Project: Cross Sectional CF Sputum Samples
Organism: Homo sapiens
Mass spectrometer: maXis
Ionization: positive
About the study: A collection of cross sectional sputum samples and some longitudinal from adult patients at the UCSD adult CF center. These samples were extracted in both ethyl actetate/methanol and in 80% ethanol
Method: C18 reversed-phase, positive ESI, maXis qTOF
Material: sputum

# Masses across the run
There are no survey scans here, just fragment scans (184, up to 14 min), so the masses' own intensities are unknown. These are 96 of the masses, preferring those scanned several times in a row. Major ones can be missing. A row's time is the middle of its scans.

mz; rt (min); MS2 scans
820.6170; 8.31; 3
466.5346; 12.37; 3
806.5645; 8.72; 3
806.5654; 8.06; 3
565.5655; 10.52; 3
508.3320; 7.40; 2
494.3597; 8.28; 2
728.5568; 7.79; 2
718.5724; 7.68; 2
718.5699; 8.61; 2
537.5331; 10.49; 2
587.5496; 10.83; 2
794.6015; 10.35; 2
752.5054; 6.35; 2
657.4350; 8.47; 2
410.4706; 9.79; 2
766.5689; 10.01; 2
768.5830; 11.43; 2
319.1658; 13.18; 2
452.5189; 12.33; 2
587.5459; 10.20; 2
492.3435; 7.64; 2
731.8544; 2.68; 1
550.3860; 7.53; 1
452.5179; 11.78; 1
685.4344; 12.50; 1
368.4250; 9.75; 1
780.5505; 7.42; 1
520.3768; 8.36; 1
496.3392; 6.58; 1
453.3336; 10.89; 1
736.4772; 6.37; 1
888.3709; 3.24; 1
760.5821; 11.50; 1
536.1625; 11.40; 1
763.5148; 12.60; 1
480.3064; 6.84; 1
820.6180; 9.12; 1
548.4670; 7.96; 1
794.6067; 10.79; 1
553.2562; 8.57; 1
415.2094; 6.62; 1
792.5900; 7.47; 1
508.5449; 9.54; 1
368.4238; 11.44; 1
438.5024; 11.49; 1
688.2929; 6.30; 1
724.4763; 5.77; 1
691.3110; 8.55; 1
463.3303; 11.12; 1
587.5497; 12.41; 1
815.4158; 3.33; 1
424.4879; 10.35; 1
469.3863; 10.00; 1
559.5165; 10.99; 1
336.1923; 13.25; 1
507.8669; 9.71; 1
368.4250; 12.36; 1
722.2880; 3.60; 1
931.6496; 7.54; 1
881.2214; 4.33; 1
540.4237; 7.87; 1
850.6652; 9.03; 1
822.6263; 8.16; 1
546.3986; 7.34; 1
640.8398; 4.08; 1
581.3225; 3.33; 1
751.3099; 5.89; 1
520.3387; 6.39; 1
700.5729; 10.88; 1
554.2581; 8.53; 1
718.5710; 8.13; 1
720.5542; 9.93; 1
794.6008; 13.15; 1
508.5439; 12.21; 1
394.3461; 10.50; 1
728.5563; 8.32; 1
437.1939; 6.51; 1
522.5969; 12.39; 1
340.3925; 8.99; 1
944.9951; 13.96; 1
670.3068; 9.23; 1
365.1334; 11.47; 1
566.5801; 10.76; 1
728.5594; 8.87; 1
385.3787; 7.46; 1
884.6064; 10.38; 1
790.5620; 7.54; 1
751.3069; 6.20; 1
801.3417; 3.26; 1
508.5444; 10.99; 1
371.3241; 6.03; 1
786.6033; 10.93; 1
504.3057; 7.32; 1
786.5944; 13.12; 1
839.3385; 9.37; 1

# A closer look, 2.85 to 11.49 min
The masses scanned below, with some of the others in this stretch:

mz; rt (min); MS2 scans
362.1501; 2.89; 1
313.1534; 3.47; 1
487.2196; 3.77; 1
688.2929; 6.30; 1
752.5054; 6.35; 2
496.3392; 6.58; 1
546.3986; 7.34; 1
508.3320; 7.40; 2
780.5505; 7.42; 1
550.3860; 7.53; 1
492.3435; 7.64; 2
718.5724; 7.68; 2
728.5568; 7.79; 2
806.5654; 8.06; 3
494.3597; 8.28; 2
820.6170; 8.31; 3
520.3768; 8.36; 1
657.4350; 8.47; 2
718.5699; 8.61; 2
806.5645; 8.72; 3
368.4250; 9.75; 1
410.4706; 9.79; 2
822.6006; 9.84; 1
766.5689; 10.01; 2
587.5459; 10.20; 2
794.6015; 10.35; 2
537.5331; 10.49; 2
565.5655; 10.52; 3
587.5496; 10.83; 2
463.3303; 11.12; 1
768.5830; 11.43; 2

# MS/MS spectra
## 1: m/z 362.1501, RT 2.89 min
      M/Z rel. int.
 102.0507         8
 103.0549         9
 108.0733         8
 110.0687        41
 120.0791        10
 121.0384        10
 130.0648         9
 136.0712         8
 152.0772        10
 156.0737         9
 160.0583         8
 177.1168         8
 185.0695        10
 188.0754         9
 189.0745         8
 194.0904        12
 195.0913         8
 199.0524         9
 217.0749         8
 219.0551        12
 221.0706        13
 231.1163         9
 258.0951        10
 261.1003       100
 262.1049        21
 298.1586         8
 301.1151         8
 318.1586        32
[M+H]+ of C18H20FN3O4, probably Levofloxacin, CC1COc2c(N3CCN(C)CC3)c(F)cc3c(=O)c(C(=O)O)cn1c23.
Structure candidates for C18H20FN3O4 [M+H]+, most likely first: Levofloxacin, CC1COc2c(N3CCN(C)CC3)c(F)cc3c(=O)c(C(=O)O)cn1c23 (0.78) | CC1COc2c(F)c(N3CCN(C)CC3)cc3c(=O)c(C(=O)O)cn1c23 (0.04) | none of these (0.18)
Peak assignments: 130.0648: C9H8N+ | 136.0712: C3H10N3O3+ | 195.0913: C13H11N2+ | 199.0524: C8H8FN2O3+ | 217.0749: C15H9N2+ | 219.0551: C11H8FN2O2+ | 221.0706: C11H10FN2O2+ | 261.1003: C14H15NO4+•

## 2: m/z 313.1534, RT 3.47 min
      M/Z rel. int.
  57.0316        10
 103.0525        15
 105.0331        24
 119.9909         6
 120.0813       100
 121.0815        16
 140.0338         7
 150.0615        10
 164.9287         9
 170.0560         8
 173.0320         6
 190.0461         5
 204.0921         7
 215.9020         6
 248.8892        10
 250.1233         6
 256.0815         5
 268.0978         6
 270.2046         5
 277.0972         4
[M+H]+ of C18H20N2O3; a weak lead is Phe-Phe, NC(Cc1ccccc1)C(=O)NC(Cc1ccccc1)C(=O)O or something close to it. Class: Carboxylic acids and derivatives.
Structure candidates for C18H20N2O3 [M+H]+, most likely first: Phe-Phe, NC(Cc1ccccc1)C(=O)NC(Cc1ccccc1)C(=O)O (0.44) | none of these (0.56)
Peak assignments: 105.0331: C7H5O+ | 120.0813: C8H10N+ | 140.0338: C6H6NO3+ | 250.1233: C17H16NO+ loss of CH5NO2 | 268.0978: C16H14NO3+ loss of C2H7N

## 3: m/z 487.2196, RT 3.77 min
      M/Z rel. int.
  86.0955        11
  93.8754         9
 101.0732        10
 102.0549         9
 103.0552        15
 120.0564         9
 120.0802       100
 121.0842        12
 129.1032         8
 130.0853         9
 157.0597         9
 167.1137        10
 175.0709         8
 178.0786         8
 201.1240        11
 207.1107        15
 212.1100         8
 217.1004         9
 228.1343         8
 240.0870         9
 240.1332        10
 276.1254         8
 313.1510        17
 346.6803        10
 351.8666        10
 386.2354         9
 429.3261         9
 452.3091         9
Tentative composition C24H31N4O7+.
Structure candidates for C24H30N4O7 [M+H]+, most likely first: NC(Cc1ccccc1)C(=O)NC(CO)C(=O)OC(=O)C(CO)NC(=O)C(N)Cc1ccccc1 (0.04) | NC(Cc1ccccc1)C(=O)NC(CO)C(=O)NC(CO)C(=O)NC(Cc1ccccc1)C(=O)O (in silico) (0.04) | NC(CO)C(=O)NC(CO)C(=O)NC(Cc1ccccc1)C(=O)NC(Cc1ccccc1)C(=O)O (in silico) (0.03) | NC(Cc1ccccc1)C(=O)NC(Cc1ccccc1)C(=O)NC(CO)C(=O)NC(CO)C(=O)O (in silico) (0.03) | none of these (0.86)
Peak assignments: 86.0955: C5H12N+ | 102.0549: C4H8NO2+ | 103.0552: C8H7+ | 120.0564: C6H6N3+ | 120.0802: C8H10N+ | 129.1032: C6H13N2O+ | 130.0853: C6H12NO2+ | 157.0597: C6H9N2O3+ | 167.1137: C4H15N4O3+ | 175.0709: C6H11N2O4+ | 201.1240: C9H17N2O3+ | 217.1004: C17H13+ | 228.1343: C10H18N3O3+ | 240.0870: C11H14NO5+ | 240.1332: C11H18N3O3+ | 313.1510: C13H21N4O5+

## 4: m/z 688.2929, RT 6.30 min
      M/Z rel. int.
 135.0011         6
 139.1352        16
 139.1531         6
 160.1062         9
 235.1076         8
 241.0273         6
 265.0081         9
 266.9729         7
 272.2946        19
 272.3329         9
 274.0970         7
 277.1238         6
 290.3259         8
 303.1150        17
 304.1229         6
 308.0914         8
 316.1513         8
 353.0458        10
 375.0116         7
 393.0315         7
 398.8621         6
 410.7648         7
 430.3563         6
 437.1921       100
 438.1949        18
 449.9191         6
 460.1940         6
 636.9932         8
Candidate ion formulas, none certain: C33H47NNaO13+ 0.09. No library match.

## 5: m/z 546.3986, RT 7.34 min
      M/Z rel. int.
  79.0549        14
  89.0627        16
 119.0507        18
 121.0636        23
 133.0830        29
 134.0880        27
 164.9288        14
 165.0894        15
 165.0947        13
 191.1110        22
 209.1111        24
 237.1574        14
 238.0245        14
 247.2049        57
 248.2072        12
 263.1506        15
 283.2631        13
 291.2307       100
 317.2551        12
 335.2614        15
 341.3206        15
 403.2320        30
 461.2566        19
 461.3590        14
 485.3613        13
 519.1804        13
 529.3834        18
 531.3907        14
Likely formula C29H52O8 ([M+NH4]+, ion C29H56NO8+). Some main peaks are unassigned, so the spectrum may be mixed.

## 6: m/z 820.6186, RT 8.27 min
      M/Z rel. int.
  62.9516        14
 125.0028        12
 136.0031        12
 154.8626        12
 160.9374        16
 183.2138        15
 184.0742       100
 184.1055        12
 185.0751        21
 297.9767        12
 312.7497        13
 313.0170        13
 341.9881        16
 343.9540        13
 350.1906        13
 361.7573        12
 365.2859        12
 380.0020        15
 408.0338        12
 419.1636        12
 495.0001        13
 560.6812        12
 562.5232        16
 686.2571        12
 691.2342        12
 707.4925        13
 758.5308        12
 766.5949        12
Level 3: PC O-40:6 | C48H86NO7P | [M+H]+.
Peak assignments: 184.0742: C5H15NO4P+ | 350.1906: C26H24N+ | 365.2859: C26H37O+ | 707.4925: C40H70NO7P+•

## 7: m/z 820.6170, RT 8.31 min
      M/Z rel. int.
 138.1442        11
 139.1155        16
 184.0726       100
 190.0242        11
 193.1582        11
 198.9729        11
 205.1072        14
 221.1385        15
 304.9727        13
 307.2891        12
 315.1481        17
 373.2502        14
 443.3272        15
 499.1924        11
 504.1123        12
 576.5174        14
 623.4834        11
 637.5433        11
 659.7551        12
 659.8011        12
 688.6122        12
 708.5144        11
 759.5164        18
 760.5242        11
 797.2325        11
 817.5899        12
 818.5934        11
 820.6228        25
Level 3: PC O-40:6 | C48H86NO7P | [M+H]+.
Peak assignments: 184.0726: C5H15NO4P+ | 193.1582: C13H21O+ | 315.1481: C18H21NO4+• | 443.3272: C25H48O4P+ | 623.4834: C37H68O5P+ | 820.6228: C48H87NO7P+ precursor

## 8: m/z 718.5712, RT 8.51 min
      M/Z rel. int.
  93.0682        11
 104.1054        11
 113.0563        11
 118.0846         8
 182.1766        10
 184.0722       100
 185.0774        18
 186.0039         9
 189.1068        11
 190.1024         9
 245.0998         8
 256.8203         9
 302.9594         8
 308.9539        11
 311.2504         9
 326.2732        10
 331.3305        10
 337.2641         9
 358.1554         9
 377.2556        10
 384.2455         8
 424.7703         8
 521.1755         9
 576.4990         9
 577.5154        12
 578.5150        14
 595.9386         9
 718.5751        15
ether phosphatidylcholine; PC O-32:1; C40H80NO7P; [M+H]+.
Peak assignments: 184.0722: C5H15NO4P+ | 577.5154: C37H69O4+ | 578.5150: C36H68NO4+ | 718.5751: C40H81NO7P+ precursor

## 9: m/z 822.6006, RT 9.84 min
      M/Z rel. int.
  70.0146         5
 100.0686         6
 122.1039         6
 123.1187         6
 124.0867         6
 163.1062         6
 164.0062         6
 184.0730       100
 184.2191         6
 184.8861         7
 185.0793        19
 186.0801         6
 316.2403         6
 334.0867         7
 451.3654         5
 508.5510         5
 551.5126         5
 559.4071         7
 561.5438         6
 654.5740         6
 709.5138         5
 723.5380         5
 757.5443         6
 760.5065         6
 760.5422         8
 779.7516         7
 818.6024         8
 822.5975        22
Tentative composition C47H85NO8P+.
Peak assignments: 184.0730: C5H15NO4P+ | 709.5138: C41H74O7P+ | 822.5975: C47H85NO8P+ precursor

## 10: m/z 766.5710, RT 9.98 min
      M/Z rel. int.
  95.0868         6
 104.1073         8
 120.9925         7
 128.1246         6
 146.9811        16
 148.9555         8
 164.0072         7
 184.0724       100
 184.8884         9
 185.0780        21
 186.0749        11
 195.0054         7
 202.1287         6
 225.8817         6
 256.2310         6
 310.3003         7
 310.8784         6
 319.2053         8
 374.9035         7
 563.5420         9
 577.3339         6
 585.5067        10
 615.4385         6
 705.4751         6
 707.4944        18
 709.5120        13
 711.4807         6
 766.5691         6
Ion formula C44H81NO7P+; adduct and structure open. Class: Glycerophospholipids.
Peak assignments: 104.1073: C5H14NO+ | 184.0724: C5H15NO4P+ | 195.0054: C5H8O6P+ | 615.4385: C34H64O7P+ | 709.5120: C41H74O7P+ loss of C3H7N | 766.5691: C44H81NO7P+ precursor

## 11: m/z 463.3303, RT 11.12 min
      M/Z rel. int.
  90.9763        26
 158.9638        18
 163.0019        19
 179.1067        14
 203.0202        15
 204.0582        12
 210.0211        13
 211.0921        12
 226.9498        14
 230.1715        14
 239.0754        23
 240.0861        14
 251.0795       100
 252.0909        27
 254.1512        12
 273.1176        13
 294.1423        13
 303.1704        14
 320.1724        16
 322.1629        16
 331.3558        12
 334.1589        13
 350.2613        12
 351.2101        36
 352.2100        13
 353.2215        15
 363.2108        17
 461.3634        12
Tentative composition C30H43N2O2+. Some main peaks are unassigned, so the spectrum may be mixed.

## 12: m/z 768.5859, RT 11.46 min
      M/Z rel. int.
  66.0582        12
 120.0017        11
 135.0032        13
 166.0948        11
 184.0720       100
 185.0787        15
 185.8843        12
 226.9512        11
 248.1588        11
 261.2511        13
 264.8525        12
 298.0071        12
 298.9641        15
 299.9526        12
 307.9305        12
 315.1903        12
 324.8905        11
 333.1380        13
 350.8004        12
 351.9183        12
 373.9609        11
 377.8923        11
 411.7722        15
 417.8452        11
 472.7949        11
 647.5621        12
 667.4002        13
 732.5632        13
Lipid: PC O-36:4 (C44H82NO7P, [M+H]+).
Peak assignments: 184.0720: C5H15NO4P+

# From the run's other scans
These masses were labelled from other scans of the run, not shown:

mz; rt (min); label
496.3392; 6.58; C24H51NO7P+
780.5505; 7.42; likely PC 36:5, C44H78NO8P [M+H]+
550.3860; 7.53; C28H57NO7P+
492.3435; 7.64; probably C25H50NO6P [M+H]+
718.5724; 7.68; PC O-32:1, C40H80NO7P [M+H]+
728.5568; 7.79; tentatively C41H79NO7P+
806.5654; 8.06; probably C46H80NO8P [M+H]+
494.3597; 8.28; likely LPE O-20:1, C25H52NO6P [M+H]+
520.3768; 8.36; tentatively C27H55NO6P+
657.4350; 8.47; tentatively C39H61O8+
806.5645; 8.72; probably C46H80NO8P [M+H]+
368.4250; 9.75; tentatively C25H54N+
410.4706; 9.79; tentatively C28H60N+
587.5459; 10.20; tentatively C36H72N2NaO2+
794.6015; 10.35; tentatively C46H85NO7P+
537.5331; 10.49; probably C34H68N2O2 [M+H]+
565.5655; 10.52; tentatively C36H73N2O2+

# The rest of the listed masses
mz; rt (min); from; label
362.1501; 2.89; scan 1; likely Levofloxacin, C18H20FN3O4 [M+H]+
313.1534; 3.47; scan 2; tentatively Phe-Phe or an isomer, C18H20N2O3 [M+H]+
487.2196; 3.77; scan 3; tentatively C24H31N4O7+
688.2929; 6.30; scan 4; unknown
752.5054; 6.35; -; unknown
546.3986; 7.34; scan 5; probably C29H52O8 [M+NH4]+ (the spectrum may be mixed)
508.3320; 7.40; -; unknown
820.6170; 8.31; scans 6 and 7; PC O-40:6, C48H86NO7P [M+H]+
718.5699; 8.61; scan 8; PC O-32:1, C40H80NO7P [M+H]+
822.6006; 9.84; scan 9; tentatively C47H85NO8P+
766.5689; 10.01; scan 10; C44H81NO7P+
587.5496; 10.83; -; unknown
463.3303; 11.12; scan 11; tentatively C30H43N2O2+ (the spectrum may be mixed)
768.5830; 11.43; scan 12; PC O-36:4, C44H82NO7P [M+H]+